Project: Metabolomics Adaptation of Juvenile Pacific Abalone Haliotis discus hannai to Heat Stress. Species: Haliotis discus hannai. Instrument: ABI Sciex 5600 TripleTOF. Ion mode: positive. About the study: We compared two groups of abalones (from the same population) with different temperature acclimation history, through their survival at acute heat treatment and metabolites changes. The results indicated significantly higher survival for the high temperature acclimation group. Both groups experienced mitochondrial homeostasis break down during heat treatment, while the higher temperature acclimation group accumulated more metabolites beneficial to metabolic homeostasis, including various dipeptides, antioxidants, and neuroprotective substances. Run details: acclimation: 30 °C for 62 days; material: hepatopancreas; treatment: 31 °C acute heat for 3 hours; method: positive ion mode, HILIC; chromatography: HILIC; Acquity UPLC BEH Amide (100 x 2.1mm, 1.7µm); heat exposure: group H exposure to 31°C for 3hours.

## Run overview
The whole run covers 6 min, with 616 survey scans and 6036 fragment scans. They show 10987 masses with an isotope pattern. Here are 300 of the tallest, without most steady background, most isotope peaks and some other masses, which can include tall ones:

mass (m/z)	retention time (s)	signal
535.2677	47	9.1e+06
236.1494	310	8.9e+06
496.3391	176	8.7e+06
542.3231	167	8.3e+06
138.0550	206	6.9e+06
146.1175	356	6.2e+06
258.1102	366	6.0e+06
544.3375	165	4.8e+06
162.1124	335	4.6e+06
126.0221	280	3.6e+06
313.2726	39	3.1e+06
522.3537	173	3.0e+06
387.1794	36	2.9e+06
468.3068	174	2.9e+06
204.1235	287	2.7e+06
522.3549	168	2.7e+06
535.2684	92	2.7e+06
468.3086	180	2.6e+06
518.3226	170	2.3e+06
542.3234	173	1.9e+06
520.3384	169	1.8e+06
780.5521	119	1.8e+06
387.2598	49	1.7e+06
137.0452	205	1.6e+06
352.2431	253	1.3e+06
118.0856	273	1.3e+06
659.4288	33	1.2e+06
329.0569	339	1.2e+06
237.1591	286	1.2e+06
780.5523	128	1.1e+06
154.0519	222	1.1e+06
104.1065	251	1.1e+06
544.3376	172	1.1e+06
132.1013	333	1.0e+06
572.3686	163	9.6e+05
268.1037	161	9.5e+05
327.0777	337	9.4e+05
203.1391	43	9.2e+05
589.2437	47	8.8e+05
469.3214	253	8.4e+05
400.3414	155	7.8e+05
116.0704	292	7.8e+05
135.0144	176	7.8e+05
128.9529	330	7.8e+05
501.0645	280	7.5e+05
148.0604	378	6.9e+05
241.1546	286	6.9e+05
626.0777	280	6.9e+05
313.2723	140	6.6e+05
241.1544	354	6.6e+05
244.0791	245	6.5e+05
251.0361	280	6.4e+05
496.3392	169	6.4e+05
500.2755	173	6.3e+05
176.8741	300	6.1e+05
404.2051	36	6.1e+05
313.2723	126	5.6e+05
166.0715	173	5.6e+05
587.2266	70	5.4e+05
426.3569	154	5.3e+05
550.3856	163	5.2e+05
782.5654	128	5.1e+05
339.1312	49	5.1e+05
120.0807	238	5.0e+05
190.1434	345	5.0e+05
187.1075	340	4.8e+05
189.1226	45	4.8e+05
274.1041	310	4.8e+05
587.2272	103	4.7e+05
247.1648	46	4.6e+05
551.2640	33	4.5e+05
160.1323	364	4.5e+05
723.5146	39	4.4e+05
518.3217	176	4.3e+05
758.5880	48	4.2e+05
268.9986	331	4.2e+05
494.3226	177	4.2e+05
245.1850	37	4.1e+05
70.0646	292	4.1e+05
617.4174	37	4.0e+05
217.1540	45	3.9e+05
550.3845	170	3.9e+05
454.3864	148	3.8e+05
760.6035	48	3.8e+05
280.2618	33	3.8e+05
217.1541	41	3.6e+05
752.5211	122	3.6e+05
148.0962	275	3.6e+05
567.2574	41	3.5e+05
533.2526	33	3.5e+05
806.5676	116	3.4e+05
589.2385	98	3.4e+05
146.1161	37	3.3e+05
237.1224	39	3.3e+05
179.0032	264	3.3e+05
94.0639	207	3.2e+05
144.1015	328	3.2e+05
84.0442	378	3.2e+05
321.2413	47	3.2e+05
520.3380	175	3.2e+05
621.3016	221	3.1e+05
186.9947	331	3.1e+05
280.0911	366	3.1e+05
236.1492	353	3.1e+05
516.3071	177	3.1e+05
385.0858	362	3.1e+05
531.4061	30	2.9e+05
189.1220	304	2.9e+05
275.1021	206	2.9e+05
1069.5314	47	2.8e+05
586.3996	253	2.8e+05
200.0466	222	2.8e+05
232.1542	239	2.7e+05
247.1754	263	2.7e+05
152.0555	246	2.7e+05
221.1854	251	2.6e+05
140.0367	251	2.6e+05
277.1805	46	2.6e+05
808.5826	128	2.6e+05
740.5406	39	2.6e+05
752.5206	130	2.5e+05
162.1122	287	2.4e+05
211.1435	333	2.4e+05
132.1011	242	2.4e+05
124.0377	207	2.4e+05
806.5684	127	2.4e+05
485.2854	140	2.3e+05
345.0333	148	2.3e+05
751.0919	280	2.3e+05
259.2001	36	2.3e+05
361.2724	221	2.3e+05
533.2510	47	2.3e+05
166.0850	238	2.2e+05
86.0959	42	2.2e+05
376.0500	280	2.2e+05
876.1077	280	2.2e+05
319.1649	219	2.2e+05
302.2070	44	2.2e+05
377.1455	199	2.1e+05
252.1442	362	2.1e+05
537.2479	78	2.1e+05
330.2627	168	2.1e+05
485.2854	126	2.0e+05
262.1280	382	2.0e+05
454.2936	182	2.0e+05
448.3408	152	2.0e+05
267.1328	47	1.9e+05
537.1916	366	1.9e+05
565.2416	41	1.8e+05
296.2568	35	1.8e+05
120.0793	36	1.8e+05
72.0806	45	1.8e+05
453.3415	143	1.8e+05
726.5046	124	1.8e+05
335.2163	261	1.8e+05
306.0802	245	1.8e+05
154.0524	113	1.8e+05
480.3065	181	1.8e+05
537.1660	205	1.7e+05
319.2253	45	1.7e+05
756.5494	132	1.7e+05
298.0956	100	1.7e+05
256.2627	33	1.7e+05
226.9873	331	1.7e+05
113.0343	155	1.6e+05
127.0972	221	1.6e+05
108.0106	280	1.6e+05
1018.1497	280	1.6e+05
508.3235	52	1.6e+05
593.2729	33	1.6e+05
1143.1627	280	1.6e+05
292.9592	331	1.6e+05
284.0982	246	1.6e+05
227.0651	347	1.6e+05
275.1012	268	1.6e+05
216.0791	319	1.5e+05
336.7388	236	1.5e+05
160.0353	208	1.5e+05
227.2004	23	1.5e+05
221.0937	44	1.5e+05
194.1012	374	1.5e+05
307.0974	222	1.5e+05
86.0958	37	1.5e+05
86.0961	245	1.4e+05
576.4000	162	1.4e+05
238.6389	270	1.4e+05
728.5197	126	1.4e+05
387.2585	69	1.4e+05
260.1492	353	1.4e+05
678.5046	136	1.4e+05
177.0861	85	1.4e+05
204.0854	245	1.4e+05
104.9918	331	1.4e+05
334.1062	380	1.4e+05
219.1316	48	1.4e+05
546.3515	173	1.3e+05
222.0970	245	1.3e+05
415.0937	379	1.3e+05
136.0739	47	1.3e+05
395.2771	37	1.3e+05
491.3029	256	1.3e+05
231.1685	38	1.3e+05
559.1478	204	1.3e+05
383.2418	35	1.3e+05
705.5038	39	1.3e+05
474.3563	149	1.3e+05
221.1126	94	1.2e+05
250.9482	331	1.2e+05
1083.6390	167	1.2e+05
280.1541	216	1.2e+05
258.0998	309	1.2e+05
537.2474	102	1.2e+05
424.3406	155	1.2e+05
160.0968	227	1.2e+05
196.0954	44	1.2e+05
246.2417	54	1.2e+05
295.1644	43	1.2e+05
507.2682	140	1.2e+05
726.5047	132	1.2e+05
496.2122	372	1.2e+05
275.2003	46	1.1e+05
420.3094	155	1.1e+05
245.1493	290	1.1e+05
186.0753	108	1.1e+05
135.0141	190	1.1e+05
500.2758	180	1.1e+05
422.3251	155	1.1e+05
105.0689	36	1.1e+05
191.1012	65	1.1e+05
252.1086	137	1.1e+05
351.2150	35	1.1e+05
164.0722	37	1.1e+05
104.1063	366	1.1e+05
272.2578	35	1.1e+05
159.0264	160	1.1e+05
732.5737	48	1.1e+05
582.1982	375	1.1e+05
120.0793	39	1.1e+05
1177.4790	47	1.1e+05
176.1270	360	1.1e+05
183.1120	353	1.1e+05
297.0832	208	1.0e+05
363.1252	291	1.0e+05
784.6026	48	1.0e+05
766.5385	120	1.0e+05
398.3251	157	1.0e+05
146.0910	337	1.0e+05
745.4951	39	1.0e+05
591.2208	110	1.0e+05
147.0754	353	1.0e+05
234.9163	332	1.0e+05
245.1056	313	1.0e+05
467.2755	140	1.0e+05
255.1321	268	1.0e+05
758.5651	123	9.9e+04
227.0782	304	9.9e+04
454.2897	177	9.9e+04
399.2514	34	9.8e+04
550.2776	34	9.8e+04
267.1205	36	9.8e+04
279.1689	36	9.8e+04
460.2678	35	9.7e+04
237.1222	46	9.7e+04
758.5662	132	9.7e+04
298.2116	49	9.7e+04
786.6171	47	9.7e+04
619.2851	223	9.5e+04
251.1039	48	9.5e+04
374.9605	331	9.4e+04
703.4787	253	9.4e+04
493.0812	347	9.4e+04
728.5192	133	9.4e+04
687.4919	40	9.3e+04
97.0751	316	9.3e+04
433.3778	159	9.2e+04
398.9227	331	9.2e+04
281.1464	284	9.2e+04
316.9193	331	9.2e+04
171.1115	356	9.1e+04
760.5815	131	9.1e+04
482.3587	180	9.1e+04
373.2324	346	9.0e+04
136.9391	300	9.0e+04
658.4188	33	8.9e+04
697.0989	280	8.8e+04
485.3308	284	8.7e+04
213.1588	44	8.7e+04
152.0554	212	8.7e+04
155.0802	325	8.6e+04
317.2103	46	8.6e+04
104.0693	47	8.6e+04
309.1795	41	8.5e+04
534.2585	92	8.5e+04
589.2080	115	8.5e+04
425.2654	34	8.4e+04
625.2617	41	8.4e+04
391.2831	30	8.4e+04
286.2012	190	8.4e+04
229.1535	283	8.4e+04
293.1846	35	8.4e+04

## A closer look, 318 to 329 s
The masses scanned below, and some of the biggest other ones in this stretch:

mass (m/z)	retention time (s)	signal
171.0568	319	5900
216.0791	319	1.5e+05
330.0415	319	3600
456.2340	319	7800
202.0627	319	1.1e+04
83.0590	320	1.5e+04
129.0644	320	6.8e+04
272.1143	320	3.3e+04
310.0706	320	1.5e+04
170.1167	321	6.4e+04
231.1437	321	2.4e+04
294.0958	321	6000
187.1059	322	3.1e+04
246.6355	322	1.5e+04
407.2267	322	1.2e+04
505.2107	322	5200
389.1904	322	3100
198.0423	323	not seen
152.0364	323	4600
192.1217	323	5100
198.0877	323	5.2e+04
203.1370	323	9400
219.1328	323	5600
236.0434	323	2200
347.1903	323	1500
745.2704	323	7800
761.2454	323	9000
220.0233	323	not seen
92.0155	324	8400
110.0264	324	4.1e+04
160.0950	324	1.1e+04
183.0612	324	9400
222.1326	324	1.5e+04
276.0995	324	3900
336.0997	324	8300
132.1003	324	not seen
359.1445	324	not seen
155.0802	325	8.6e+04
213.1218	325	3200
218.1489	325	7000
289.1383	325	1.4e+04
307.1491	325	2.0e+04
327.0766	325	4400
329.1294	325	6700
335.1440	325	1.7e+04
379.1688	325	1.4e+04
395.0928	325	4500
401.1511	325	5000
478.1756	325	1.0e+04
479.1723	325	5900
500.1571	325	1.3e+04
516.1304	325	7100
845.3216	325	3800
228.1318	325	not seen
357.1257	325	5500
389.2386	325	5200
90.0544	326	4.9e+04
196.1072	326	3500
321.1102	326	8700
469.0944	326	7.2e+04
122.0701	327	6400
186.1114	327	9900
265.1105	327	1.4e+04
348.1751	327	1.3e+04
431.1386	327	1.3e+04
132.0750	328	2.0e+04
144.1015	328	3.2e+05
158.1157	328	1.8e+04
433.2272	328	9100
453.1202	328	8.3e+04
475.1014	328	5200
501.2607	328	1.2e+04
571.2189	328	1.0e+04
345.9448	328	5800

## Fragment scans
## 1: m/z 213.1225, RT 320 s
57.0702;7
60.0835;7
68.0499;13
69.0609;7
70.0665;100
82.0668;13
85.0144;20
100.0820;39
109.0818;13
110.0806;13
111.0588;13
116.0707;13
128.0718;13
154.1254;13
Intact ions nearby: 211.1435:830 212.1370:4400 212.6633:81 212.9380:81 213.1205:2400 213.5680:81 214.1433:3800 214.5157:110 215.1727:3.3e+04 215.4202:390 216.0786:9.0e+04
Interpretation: Best ion formula, uncertain: C10H17N2O3+. Class: Carboxylic acids and derivatives.
Fragment ions: 57.0702 C4H9+; 68.0499 C4H6N+; 70.0665 C4H8N+; 82.0668 C5H8N+; 116.0707 C5H10NO2+; 128.0718 C6H10NO2+; 154.1254 C9H16NO+

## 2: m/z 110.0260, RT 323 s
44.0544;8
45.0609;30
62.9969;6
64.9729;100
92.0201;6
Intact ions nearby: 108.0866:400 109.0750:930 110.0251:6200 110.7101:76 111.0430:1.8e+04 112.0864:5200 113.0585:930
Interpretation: Composition C2H8NO2S+; not identified further. Much of the strong signal is not assigned to this ion.

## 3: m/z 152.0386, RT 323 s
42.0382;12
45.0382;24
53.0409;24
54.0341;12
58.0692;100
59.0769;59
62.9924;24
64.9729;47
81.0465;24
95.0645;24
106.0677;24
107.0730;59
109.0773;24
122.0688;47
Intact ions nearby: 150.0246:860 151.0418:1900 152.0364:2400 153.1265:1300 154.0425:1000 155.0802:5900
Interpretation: Unknown.

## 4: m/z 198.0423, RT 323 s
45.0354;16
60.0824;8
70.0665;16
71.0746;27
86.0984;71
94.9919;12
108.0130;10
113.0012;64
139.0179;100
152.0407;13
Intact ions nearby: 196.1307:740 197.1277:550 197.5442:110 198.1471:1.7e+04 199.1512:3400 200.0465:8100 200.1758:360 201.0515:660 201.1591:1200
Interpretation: Best ion formula, uncertain: C5H12NO5S+. This spectrum alone may not be enough to confirm it. Much of the strong signal is not assigned to this ion.

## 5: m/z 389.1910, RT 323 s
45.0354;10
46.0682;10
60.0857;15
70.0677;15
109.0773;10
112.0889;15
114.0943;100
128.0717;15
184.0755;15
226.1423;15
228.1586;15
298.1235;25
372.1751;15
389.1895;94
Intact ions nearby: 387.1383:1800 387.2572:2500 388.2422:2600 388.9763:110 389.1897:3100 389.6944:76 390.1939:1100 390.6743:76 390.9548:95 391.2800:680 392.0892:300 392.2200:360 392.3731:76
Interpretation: By mass alone: 109.0773 C6H9N2+, 45.0354 C2H5O+.

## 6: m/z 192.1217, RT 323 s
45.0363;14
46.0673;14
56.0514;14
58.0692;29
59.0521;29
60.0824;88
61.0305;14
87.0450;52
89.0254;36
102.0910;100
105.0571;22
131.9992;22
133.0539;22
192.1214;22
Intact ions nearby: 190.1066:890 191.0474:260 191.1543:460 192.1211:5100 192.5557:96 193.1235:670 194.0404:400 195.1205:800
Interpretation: Best ion formula, uncertain: C8H18NO4+.
Fragment ions: 56.0514 C3H6N+; 60.0824 C3H10N+; 87.0450 C4H7O2+; 89.0254 C3H5O3+; 102.0910 C5H12NO+

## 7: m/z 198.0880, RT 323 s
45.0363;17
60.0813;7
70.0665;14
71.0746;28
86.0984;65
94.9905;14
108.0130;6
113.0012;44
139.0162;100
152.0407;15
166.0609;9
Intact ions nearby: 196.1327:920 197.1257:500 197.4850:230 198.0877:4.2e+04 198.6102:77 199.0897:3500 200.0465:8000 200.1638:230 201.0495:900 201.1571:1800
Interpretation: Level 3: related to the [M+H]+ ion of Phosphocholine, C[N+](C)(C)CCOP(=O)([O-])O, with +CH2 (+14.0157 Da). Likely C6H16NO4P, observed as [M+H]+. Probably one more CH2 (methylated form or homolog); the site is not known.
Fragment ions: 60.0813 C3H10N+; 70.0665 C4H8N+; 86.0984 C5H12N+; 94.9905 CH4O3P+; 113.0012 CH6O4P+; 139.0162 C3H8O4P+

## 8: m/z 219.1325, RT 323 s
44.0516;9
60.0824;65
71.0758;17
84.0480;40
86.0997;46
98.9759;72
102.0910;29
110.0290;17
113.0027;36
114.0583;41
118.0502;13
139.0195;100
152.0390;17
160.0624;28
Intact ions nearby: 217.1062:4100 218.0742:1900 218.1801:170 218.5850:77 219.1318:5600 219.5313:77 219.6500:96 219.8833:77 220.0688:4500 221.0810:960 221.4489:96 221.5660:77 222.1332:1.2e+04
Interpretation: Precursor loses C3H9N to 160.0624. By mass alone: 118.0502 C4H8NO3+, 60.0824 C3H10N+.

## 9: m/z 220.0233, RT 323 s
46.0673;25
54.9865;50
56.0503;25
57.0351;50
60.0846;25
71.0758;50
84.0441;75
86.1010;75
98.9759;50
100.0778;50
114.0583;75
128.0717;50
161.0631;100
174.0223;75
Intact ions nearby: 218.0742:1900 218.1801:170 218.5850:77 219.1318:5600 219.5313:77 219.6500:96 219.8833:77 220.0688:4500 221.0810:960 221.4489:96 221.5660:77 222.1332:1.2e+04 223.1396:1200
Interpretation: By mass alone: 57.0351 C3H5O+.

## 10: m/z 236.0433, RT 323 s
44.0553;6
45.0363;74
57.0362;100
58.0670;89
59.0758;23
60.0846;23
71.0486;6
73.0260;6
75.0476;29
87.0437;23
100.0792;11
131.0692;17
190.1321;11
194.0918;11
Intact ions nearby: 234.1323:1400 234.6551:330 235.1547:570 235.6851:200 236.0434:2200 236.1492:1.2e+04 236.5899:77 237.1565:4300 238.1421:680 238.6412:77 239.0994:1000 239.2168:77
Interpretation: Comes out with scan 7, and the two masses fit one molecule, C6H16NO4P, as [M+H]+ there and [M+K]+ here. The ion is then C6H16KNO4P+.

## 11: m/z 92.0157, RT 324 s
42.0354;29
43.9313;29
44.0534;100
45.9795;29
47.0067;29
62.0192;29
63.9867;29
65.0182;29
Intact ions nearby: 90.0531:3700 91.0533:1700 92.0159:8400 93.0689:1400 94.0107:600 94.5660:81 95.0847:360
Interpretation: Best ion formula, uncertain: C2H6NOS+. This ion alone may not settle the call. Much of the strong signal is not assigned to this ion.

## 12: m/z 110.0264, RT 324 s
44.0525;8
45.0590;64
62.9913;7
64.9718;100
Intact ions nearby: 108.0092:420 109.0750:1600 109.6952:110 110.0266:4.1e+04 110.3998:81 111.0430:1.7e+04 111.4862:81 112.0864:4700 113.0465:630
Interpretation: Ion C2H8NO2S+, likely [M+H]+ of C2H7NO2S; structure open. Much of the strong signal is not assigned to this ion.

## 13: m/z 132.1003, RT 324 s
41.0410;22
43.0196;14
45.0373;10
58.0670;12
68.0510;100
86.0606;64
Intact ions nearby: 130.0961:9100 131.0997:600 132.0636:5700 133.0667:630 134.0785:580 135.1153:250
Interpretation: Ion C6H14NO2+, likely [M+H]+ of C6H13NO2; structure open.
Fragment ions: 43.0196 C2H3O+; 58.0670 C3H8N+; 68.0510 C4H6N+; 86.0606 C4H8NO+

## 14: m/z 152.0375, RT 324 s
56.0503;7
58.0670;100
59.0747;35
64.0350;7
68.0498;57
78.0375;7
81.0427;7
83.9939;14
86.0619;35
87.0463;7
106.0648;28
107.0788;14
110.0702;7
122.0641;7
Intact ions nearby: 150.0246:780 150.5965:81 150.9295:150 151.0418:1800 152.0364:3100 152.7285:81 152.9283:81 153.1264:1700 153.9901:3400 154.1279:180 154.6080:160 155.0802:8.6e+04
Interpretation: Tentative formulas, best first: C4H10NO3S+, score 0.57. If right, neutral C4H9NO3S, [M+H]+. Under C4H10NO3S+: assigned ions: 86.0619 C4H8NO+, 78.0375 C2H8NS+, 68.0498 C4H6N+, 58.0670 C3H8N+, 56.0503 C3H6N+.

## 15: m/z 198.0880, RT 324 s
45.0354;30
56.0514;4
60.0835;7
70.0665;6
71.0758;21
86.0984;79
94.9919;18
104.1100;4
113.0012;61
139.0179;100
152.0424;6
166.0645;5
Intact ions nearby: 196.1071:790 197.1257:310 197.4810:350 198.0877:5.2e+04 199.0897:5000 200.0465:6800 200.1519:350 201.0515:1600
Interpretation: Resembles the [M+H]+ spectrum of Phosphocholine (C[N+](C)(C)CCOP(=O)([O-])O, m/z 184.0733); the precursor differs by +CH2. Ion C6H17NO4P+, neutral C6H16NO4P. Suggests one more CH2 (methylated form or homolog).
Fragment ions: 45.0354 C2H5O+; 56.0514 C3H6N+; 70.0665 C4H8N+; 86.0984 C5H12N+; 113.0012 CH6O4P+; 139.0179 C3H8O4P+; 166.0645 C5H13NO3P+

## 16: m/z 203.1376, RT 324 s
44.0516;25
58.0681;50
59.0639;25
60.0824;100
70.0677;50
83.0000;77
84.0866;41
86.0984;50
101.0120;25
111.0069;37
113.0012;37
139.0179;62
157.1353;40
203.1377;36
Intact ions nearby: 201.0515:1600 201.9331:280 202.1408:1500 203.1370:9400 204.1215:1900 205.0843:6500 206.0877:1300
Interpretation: Best ion formula, uncertain: C9H19N2O3+. This ion alone may not settle the call. Much of the strong signal is not assigned to this ion.

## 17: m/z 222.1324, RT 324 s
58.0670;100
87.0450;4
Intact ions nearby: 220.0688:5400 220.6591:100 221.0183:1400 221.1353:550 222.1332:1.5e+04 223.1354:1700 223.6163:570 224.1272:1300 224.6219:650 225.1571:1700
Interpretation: Tentative formulas, best first: C9H20NO5+, score 0.72. If right, neutral C9H19NO5, [M+H]+. Under C9H20NO5+: fragments: 87.0450 C4H7O2+, 58.0670 C3H8N+.

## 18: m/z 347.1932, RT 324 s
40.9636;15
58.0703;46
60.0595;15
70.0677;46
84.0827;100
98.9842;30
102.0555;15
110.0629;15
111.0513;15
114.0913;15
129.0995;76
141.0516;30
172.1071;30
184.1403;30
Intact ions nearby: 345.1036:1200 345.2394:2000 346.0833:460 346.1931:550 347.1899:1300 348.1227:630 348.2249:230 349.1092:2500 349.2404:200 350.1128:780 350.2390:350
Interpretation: By mass alone: 102.0555 C4H8NO2+, 84.0827 C5H10N+. Possible markers: 84.0827 (lysine or pipecolate immonium).

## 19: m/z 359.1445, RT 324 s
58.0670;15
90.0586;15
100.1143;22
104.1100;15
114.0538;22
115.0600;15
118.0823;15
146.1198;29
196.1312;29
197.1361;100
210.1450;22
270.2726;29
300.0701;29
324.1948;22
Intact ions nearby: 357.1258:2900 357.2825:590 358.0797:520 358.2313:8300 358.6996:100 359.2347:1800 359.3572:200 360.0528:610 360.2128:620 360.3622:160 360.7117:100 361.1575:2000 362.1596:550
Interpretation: By mass alone: 146.1198 C7H16NO2+, 100.1143 C6H14N+, 58.0670 C3H8N+.

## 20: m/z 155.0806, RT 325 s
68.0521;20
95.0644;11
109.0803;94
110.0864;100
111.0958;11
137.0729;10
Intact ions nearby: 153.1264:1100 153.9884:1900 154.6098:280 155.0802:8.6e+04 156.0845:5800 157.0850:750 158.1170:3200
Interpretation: Best ion formula, uncertain: C7H11N2O2+. This spectrum alone may not be enough to confirm it. Much of the strong signal is not assigned to this ion.

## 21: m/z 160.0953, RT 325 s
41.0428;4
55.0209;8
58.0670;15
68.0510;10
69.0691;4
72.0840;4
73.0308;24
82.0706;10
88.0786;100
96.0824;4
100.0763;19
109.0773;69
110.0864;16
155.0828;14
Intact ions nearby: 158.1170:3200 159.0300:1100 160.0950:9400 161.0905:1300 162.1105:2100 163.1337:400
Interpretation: Precursor loses C2H4O2 to 100.0763.

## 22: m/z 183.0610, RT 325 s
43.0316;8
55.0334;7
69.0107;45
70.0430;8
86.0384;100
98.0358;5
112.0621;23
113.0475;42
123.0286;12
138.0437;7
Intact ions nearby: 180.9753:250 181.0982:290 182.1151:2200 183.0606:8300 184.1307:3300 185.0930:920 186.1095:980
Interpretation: Ion C5H7N6O2+, likely [M+H]+ of C5H6N6O2; structure open.
Fragment ions: 98.0358 C3H4N3O+

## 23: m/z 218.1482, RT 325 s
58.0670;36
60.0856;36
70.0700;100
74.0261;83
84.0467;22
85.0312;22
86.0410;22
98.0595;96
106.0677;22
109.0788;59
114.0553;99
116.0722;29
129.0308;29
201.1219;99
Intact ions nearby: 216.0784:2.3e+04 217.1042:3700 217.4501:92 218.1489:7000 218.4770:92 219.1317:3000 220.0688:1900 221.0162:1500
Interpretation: Unassigned.

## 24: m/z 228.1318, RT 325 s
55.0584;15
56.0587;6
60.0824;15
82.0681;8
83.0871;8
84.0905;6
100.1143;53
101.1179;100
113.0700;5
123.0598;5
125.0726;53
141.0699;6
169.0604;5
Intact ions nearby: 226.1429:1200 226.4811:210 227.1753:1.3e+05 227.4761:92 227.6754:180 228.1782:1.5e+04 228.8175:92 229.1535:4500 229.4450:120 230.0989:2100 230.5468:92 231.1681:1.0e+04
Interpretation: By mass alone: 60.0824 C3H10N+.

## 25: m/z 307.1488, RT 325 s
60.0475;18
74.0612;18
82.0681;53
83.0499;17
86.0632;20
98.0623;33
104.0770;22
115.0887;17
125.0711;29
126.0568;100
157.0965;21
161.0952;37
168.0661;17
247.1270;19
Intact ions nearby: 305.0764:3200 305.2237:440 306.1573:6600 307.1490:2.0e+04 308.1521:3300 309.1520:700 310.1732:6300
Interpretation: By mass alone: 115.0887 C5H11N2O+, 98.0623 C5H8NO+, 74.0612 C3H8NO+.

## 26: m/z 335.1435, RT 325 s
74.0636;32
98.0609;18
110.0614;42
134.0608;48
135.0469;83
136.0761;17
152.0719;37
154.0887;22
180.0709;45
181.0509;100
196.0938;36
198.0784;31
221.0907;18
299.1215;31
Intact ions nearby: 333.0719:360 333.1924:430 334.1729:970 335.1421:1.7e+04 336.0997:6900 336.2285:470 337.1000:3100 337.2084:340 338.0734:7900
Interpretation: Ion C13H23N2O8+, likely [M+H]+ of C13H22N2O8; structure open.
Fragment ions: 98.0609 C5H8NO+; 110.0614 C6H8NO+; 134.0608 C8H8NO+; 136.0761 C8H10NO+; 152.0719 C8H10NO2+; 154.0887 C8H12NO2+; 181.0509 C9H9O4+; 198.0784 C9H12NO4+
Chance of each structure for C13H22N2O8 [M+H]+: 5,7-Di-N-acetyl-legionaminic acid, CC(=O)NC(C(C)O)C1OC(O)(C(=O)O)CC(O)C1NC(C)=O 13%; 5,7-diacetamido-4,6,8-trihydroxy-2-oxononanoic acid, CC(=O)NC(C(C)O)C(O)C(NC(C)=O)C(O)CC(=O)C(=O)O 8%; something else 79%

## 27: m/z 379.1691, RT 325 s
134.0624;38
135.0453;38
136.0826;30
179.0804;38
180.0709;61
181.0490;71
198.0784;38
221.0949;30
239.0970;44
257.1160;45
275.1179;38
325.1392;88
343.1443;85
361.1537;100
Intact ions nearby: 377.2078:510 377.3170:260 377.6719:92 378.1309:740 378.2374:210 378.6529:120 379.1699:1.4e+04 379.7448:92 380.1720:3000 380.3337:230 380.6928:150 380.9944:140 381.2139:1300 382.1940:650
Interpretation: Precursor loses 3 H2O to 325.1392.

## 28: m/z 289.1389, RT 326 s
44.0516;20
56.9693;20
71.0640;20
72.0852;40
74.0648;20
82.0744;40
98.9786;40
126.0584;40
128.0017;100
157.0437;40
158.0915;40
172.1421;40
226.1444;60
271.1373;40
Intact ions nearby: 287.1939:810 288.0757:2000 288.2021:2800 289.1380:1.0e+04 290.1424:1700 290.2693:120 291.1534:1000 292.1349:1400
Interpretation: No annotation.

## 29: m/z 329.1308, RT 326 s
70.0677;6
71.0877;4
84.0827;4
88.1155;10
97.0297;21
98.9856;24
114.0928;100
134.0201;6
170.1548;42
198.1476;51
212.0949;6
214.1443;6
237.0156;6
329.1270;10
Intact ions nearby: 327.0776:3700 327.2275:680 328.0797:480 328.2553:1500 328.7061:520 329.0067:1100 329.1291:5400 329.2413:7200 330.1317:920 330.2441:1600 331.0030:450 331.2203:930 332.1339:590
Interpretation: Tentative formulas, best first: C12H22N2NaO7+, score 0.41. The spectrum may be mixed.

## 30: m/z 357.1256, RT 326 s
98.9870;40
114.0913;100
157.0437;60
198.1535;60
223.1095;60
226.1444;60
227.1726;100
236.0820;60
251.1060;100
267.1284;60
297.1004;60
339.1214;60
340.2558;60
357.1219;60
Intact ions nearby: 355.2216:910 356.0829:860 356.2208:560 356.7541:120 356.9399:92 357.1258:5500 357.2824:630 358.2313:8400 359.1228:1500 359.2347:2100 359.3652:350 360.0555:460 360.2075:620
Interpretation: Comes out with scan 26, and together they fit one molecule, C13H22N2O8, as [M+H]+ there and [M+Na]+ here. Without that clue: Not annotated.

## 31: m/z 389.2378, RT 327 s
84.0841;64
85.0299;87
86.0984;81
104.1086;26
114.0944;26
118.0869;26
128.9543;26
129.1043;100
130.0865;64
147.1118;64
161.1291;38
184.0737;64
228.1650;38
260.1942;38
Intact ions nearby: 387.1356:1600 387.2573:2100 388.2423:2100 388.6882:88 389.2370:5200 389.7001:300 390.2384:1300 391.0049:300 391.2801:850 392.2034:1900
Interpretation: By mass alone: 129.1043 C6H13N2O+, 118.0869 C5H12NO2+, 104.1086 C5H14NO+, 86.0984 C5H12N+, 85.0299 C4H5O2+. Possible markers: 104.1086 (choline).

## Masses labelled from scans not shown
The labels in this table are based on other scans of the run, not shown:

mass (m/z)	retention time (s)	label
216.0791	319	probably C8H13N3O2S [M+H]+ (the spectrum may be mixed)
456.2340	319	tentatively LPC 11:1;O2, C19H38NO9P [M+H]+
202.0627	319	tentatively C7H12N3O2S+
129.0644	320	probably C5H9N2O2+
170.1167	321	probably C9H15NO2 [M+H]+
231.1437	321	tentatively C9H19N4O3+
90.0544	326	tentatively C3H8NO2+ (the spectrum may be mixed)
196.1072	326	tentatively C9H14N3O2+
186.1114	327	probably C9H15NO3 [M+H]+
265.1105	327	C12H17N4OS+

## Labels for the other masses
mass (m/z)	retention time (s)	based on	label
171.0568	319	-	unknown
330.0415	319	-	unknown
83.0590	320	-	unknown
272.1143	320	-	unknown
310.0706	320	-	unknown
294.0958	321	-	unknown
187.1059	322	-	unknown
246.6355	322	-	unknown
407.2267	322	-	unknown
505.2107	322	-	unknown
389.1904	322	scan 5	unknown
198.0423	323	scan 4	tentatively C5H12NO5S+ (the spectrum may be mixed) (not in the survey scan, so doubtful)
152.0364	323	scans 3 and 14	unknown
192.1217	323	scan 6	tentatively C8H18NO4+
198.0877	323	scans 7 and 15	probably C6H16NO4P [M+H]+
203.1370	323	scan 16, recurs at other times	tentatively C9H19N2O3+ (the spectrum may be mixed) (perhaps background, or a peak's tail)
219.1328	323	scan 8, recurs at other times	unknown (perhaps background, or a peak's tail)
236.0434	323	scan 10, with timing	probably [M+K]+ of the molecule that gives 198.0877 (C6H16NO4P)
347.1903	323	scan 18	unknown
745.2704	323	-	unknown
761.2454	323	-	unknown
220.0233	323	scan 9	unknown
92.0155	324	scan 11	tentatively C2H6NOS+ (the spectrum may be mixed)
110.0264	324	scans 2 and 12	probably C2H7NO2S [M+H]+ (the spectrum may be mixed)
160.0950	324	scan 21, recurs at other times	unknown (perhaps background, or a peak's tail)
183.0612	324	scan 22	probably C5H6N6O2 [M+H]+
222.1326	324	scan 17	unknown
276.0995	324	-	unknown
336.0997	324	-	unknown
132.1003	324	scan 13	probably C6H13NO2 [M+H]+ (not in the survey scan, so doubtful)
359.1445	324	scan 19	unknown
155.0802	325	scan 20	tentatively C7H11N2O2+ (the spectrum may be mixed)
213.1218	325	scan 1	tentatively C10H17N2O3+
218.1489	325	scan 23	unknown
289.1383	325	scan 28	unknown
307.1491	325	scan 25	unknown
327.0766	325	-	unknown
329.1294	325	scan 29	unknown
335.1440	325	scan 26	probably C13H22N2O8 [M+H]+
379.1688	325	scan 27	unknown
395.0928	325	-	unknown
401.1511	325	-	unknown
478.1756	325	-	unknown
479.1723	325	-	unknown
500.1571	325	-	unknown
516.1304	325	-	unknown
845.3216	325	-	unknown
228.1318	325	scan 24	unknown
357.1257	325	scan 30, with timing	probably [M+Na]+ of the molecule that gives 335.1440 (C13H22N2O8)
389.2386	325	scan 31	unknown
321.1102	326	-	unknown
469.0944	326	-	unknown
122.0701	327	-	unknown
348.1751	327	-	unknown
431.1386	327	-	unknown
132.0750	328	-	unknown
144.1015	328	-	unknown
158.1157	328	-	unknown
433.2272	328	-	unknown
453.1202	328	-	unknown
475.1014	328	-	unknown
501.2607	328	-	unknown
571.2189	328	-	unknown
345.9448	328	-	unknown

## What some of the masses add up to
- At 323 s, 2 masses probably come from one molecule, C6H16NO4P: 198.0877 [M+H]+ and 236.0434 [M+K]+.
- At 325 s, 2 masses probably come from one molecule, C13H22N2O8: 335.1440 [M+H]+ and 357.1257 [M+Na]+.